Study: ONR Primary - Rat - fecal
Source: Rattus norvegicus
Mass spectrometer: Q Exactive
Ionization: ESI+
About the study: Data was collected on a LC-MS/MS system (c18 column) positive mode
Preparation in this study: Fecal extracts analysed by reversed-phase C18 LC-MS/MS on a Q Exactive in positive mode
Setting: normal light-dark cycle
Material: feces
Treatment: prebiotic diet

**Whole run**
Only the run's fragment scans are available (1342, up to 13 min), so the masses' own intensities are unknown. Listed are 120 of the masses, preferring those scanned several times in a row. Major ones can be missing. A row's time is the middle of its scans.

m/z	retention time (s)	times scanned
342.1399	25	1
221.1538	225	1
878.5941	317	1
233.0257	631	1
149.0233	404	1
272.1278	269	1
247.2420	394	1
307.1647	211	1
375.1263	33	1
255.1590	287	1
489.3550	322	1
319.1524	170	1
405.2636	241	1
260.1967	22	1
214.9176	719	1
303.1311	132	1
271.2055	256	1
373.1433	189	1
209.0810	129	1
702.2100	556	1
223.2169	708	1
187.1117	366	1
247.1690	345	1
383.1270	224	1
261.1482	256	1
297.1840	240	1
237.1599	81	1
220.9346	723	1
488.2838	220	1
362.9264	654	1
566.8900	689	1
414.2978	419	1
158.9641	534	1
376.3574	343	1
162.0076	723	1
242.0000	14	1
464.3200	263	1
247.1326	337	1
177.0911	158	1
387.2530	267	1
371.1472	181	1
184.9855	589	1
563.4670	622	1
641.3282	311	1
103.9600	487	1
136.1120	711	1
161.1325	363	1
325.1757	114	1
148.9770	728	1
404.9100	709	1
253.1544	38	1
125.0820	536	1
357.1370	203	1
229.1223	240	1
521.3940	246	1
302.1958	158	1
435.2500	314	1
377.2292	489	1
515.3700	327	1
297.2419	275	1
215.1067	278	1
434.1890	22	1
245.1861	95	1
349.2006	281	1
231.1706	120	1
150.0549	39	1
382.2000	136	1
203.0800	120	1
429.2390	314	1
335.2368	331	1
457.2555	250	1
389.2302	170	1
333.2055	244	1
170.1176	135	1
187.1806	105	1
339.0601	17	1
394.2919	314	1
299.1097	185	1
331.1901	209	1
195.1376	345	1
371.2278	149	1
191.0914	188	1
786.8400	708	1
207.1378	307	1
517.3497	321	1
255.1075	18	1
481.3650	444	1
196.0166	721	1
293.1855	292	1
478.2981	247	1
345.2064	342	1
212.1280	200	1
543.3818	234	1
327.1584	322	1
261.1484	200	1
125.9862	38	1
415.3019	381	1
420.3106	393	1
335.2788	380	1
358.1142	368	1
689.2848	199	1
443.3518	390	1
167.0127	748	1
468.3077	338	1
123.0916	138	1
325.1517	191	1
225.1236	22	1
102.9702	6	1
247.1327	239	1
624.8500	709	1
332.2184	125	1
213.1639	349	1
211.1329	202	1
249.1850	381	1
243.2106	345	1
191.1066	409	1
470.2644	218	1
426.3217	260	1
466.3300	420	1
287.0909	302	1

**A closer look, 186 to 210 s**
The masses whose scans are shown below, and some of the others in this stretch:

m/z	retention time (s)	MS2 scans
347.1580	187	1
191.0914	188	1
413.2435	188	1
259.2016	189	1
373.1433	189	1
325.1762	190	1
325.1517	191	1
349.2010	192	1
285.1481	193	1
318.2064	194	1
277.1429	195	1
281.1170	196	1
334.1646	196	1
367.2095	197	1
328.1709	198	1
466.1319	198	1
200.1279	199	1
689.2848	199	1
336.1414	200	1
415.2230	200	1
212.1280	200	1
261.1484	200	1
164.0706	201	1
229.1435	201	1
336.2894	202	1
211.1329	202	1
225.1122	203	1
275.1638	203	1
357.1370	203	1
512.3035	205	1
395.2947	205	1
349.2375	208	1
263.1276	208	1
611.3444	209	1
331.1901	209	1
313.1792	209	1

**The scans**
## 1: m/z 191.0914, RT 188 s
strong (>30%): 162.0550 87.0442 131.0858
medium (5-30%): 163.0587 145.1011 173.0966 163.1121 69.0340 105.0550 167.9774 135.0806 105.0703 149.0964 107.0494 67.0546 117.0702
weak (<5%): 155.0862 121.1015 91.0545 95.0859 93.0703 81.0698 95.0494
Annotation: Best ion formula, uncertain: C8H15O5+. The call may need more than this one scan.

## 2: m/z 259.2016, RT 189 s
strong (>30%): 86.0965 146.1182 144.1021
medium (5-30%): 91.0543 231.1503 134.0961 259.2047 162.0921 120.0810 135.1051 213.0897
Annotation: Likely formula C13H26N2O3 ([M+H]+, ion C13H27N2O3+). Likely class: Carboxylic acids and derivatives.
Candidates for C13H26N2O3 [M+H]+, with the chance of each: Leu-leu-ome, COC(=O)C(CC(C)C)NC(=O)C(N)CC(C)C: 10% | other: 90%
Peak formulas, by exact mass: 86.0965: C5H12N+ (C8H15NO3 lost) | 91.0543: C7H7+ | 120.0810: C8H10N+ | 134.0961: C9H12N+ | 144.1021: C7H14NO2+ (C6H13NO lost) | 146.1182: C7H16NO2+ (C6H11NO lost) | 259.2047: precursor

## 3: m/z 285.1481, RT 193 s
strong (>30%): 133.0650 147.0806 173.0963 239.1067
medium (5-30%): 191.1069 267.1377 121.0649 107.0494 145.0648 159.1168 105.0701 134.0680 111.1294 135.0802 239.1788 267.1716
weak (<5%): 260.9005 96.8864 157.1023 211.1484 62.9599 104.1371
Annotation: The ion is C18H21O3+.
Peak formulas, by exact mass: 105.0701: C8H9+ (C10H12O3 lost) | 107.0494: C7H7O+ (C11H14O2 lost) | 121.0649: C8H9O+ (C10H12O2 lost) | 133.0650: C9H9O+ (C9H12O2 lost) | 135.0802: C9H11O+ (C9H10O2 lost) | 145.0648: C10H9O+ (C8H12O2 lost) | 147.0806: C10H11O+ (C8H10O2 lost) | 159.1168: C12H15+ (C6H6O3 lost) | 173.0963: C12H13O+ (C6H8O2 lost) | 191.1069: C12H15O2+ (C6H6O lost) | 211.1484: C16H19+ (C2H2O3 lost) | 239.1067: C16H15O2+ (C2H6O lost) | 267.1377: C18H19O2+ (H2O lost)

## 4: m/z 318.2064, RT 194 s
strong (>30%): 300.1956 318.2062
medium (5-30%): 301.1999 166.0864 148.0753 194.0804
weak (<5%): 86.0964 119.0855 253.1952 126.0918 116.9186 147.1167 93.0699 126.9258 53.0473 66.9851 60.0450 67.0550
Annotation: The ion is C19H28NO3+.
Peak formulas, by exact mass: 148.0753: C9H10NO+ (C10H18O2 lost) | 166.0864: C9H12NO2+ (C10H16O lost) | 194.0804: C10H12NO3+ (C9H16 lost) | 300.1956: C19H26NO2+ (H2O lost) | 318.2062: precursor

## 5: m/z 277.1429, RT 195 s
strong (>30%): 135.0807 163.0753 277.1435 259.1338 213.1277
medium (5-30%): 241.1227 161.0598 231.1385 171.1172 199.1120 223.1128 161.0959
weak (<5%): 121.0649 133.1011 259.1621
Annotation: The ion is C16H21O4+.
Peak formulas, by exact mass: 121.0649: C8H9O+ (C8H12O3 lost) | 133.1011: C10H13+ (C6H8O4 lost) | 135.0807: C9H11O+ (C7H10O3 lost) | 161.0598: C10H9O2+ (C6H12O2 lost) | 161.0959: C11H13O+ (C5H8O3 lost) | 163.0753: C10H11O2+ (C6H10O2 lost) | 171.1172: C13H15+ (C3H6O4 lost) | 199.1120: C14H15O+ (C2H6O3 lost) | 213.1277: C15H17O+ (CH2O2 + H2O lost) | 223.1128: C16H15O+ (3 H2O lost) | 231.1385: C15H19O2+ (CH2O2 lost) | 241.1227: C16H17O2+ (2 H2O lost) | 259.1338: C16H19O3+ (H2O lost) | 277.1435: precursor

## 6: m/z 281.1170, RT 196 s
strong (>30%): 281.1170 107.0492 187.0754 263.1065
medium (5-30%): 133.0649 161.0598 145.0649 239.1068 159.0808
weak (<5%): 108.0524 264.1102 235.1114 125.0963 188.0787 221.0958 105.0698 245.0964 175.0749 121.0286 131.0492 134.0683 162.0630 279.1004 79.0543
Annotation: The ion is C18H17O3+.
Peak formulas, by exact mass: 107.0492: C7H7O+ (C11H10O2 lost) | 133.0649: C9H9O+ (C9H8O2 lost) | 145.0649: C10H9O+ (C8H8O2 lost) | 159.0808: C11H11O+ (C7H6O2 lost) | 161.0598: C10H9O2+ (C8H8O lost) | 187.0754: C12H11O2+ (C6H6O lost) | 239.1068: C16H15O2+ (C2H2O lost) | 263.1065: C18H15O2+ (H2O lost) | 281.1170: precursor

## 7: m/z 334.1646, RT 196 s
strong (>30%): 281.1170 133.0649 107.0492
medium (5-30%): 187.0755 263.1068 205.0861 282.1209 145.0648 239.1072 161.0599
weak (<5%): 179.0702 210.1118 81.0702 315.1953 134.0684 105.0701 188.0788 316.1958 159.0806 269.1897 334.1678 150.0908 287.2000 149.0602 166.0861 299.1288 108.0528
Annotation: Likely formula C18H20O5 ([M+NH4]+, ion C18H24NO5+).
Peak formulas, by exact mass: 107.0492: C7H7O+ | 133.0649: C9H9O+ | 145.0648: C10H9O+ (C8H15NO4 lost) | 161.0599: C10H9O2+ (C8H15NO3 lost) | 179.0702: C10H11O3+ (C8H13NO2 lost) | 187.0755: C12H11O2+ (C6H13NO3 lost) | 205.0861: C12H13O3+ (C6H11NO2 lost) | 239.1072: C16H15O2+ | 263.1068: C18H15O2+ | 281.1170: C18H17O3+ (2 H2O + NH3 lost) | 334.1678: precursor

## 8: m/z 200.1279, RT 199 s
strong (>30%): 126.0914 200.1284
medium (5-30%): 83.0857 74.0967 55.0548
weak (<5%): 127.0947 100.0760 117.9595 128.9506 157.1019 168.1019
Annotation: The ion is C10H18NO3+.
Peak formulas, by exact mass: 55.0548: C4H7+ (C6H11NO3 lost) | 74.0967: C4H12N+ (C6H6O3 lost) | 83.0857: C6H11+ (C4H7NO3 lost) | 126.0914: C7H12NO+ (C3H6O2 lost) | 200.1284: precursor

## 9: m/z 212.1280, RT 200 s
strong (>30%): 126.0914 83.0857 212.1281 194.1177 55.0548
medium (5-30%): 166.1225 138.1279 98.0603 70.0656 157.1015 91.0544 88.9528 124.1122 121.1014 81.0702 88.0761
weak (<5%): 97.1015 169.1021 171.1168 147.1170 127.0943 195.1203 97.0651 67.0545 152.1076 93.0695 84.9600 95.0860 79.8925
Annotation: The ion is C11H18NO3+.
Peak formulas, by exact mass: 55.0548: C4H7+ (C7H11NO3 lost) | 70.0656: C4H8N+ (C7H10O3 lost) | 81.0702: C6H9+ (C5H9NO3 lost) | 83.0857: C6H11+ (C5H7NO3 lost) | 88.0761: C4H10NO+ (C7H8O2 lost) | 91.0544: C7H7+ (C4H11NO3 lost) | 97.1015: C7H13+ (C4H5NO3 lost) | 98.0603: C5H8NO+ (C6H10O2 lost) | 121.1014: C9H13+ (C2H5NO3 lost) | 124.1122: C8H14N+ (C3H4O3 lost) | 126.0914: C7H12NO+ (C4H6O2 lost) | 138.1279: C9H16N+ (C2H2O3 lost) | 166.1225: C10H16NO+ (CH2O2 lost) | 194.1177: C11H16NO2+ (H2O lost) | 212.1281: precursor

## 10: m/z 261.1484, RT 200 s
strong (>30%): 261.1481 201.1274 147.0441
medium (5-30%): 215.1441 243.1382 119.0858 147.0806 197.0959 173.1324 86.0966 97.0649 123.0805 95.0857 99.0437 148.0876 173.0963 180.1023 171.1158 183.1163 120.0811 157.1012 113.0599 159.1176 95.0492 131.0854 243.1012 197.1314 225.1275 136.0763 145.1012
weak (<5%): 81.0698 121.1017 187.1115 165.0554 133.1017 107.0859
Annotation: Level 4: C16H21O3+.
Peak formulas, by exact mass: 81.0698: C6H9+ (C10H12O3 lost) | 95.0492: C6H7O+ (C10H14O2 lost) | 95.0857: C7H11+ (C9H10O3 lost) | 97.0649: C6H9O+ (C10H12O2 lost) | 99.0437: C5H7O2+ (C11H14O lost) | 107.0859: C8H11+ (C8H10O3 lost) | 113.0599: C6H9O2+ (C10H12O lost) | 119.0858: C9H11+ (C7H10O3 lost) | 121.1017: C9H13+ (C7H8O3 lost) | 123.0805: C8H11O+ (C8H10O2 lost) | 131.0854: C10H11+ (C6H10O3 lost) | 133.1017: C10H13+ (C6H8O3 lost) | 145.1012: C11H13+ (C5H8O3 lost) | 147.0441: C9H7O2+ (C7H14O lost) | 147.0806: C10H11O+ (C6H10O2 lost) | 148.0876: C10H12O+• | 157.1012: C12H13+ (C4H8O3 lost) | 159.1176: C12H15+ (C4H6O3 lost) | 165.0554: C9H9O3+ (C7H12 lost) | 173.0963: C12H13O+ (C4H8O2 lost) | 173.1324: C13H17+ (C3H4O3 lost) | 183.1163: C14H15+ (C2H6O3 lost) | 187.1115: C13H15O+ (C3H6O2 lost) | 197.0959: C14H13O+ | 201.1274: C14H17O+ (C2H4O2 lost) | 215.1441: C15H19O+ (CH2O2 lost) | 225.1275: C16H17O+ (2 H2O lost) | 243.1382: C16H19O2+ (H2O lost) | 261.1481: precursor

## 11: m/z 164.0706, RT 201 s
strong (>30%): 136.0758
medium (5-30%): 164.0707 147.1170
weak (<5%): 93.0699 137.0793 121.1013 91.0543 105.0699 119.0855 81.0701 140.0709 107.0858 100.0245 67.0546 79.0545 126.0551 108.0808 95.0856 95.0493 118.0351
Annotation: The ion is C9H10NO2+.
Peak formulas, by exact mass: 93.0699: C7H9+ (C2HNO2 lost) | 136.0758: C8H10NO+ (CO lost) | 164.0707: precursor

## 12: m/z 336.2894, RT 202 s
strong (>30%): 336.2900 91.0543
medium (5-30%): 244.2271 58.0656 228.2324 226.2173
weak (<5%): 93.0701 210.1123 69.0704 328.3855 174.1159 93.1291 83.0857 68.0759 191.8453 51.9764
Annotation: Likely formula C21H38NO2 ([M]+, ion C21H38NO2+).
Candidates for C21H38NO2 [M]+, with the chance of each: C[N+](C)(CCCCCCCCCCC(O)CO)Cc1ccccc1 (in silico): 18% | other: 82%
Peak formulas, by exact mass: 58.0656: C3H8N+ | 91.0543: C7H7+ | 93.0701: C7H9+ | 226.2173: C14H28NO+ (C7H10O lost) | 228.2324: C14H30NO+ (C7H8O lost) | 244.2271: C14H30NO2+ (C7H8 lost) | 336.2900: precursor

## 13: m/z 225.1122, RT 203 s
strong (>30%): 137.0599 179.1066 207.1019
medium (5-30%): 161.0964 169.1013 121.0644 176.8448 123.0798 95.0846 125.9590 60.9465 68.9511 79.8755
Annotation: Likely formula C12H16O4 ([M+H]+, ion C12H17O4+).
Peak formulas, by exact mass: 121.0644: C8H9O+ (C4H8O3 lost) | 123.0798: C8H11O+ (C4H6O3 lost) | 137.0599: C8H9O2+ (C4H8O2 lost) | 161.0964: C11H13O+ (CH2O2 + H2O lost) | 179.1066: C11H15O2+ (CH2O2 lost) | 207.1019: C12H15O3+ (H2O lost)

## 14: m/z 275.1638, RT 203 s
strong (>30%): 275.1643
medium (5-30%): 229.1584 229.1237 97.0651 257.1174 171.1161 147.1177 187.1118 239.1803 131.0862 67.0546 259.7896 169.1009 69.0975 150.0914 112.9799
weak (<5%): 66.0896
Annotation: The ion is C17H23O3+.
Candidates for C17H22O3 [M+H]+, with the chance of each: CC1(C(=O)O)CCCC2(C)C3=CC(=O)CCC3=CCC12: 13% | 2,2-dimethyl-3-(2-oxocyclohexyl)-3-phenylpropanoic acid, CC(C)(C(=O)O)C(c1ccccc1)C1CCCCC1=O: 9% | other: 78%
Peak formulas, by exact mass: 67.0546: C5H7+ | 97.0651: C6H9O+ (C11H14O2 lost) | 131.0862: C10H11+ (C7H12O3 lost) | 147.1177: C11H15+ (C6H8O3 lost) | 169.1009: C13H13+ (C4H10O3 lost) | 171.1161: C13H15+ (C4H8O3 lost) | 187.1118: C13H15O+ (C4H8O2 lost) | 229.1584: C16H21O+ (CH2O2 lost) | 275.1643: precursor

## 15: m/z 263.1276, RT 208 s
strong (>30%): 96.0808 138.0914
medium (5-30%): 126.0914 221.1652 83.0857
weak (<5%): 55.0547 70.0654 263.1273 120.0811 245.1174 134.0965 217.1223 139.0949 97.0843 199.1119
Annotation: The ion is C15H19O4+. A better scan would help confirm this. Some main peaks are unassigned, so the spectrum may be mixed.

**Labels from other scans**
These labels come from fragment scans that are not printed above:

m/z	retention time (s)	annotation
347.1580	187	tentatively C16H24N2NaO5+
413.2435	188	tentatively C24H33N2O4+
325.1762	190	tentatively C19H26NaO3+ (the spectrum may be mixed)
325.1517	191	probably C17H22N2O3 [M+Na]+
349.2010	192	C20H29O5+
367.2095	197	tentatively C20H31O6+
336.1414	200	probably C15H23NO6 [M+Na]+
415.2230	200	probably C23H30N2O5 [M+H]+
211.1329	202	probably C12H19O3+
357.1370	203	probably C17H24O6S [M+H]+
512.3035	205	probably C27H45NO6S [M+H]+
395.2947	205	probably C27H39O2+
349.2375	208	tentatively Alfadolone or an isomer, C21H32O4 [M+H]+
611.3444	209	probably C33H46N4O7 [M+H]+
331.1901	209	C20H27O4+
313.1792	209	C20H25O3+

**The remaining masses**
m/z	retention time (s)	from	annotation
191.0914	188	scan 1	tentatively C8H15O5+
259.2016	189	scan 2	probably C13H26N2O3 [M+H]+
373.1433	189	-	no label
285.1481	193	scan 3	C18H21O3+
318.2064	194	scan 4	C19H28NO3+
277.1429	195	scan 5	C16H21O4+
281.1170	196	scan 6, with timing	probably [M+H-2H2O]+ of the molecule that gives 334.1646 (C18H20O5)
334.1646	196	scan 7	probably C18H20O5 [M+NH4]+
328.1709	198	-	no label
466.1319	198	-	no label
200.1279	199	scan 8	C10H18NO3+
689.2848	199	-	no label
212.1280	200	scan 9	C11H18NO3+
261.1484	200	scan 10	C16H21O3+
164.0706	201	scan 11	C9H10NO2+
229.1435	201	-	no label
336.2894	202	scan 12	probably C21H38NO2 [M]+
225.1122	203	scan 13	probably C12H16O4 [M+H]+
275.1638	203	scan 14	C17H23O3+
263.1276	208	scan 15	probably C15H19O4+ (the spectrum may be mixed)

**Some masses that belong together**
- At 196 s, 2 masses probably come from one molecule, C18H20O5: 334.1646 [M+NH4]+ and 281.1170 [M+H-2H2O]+.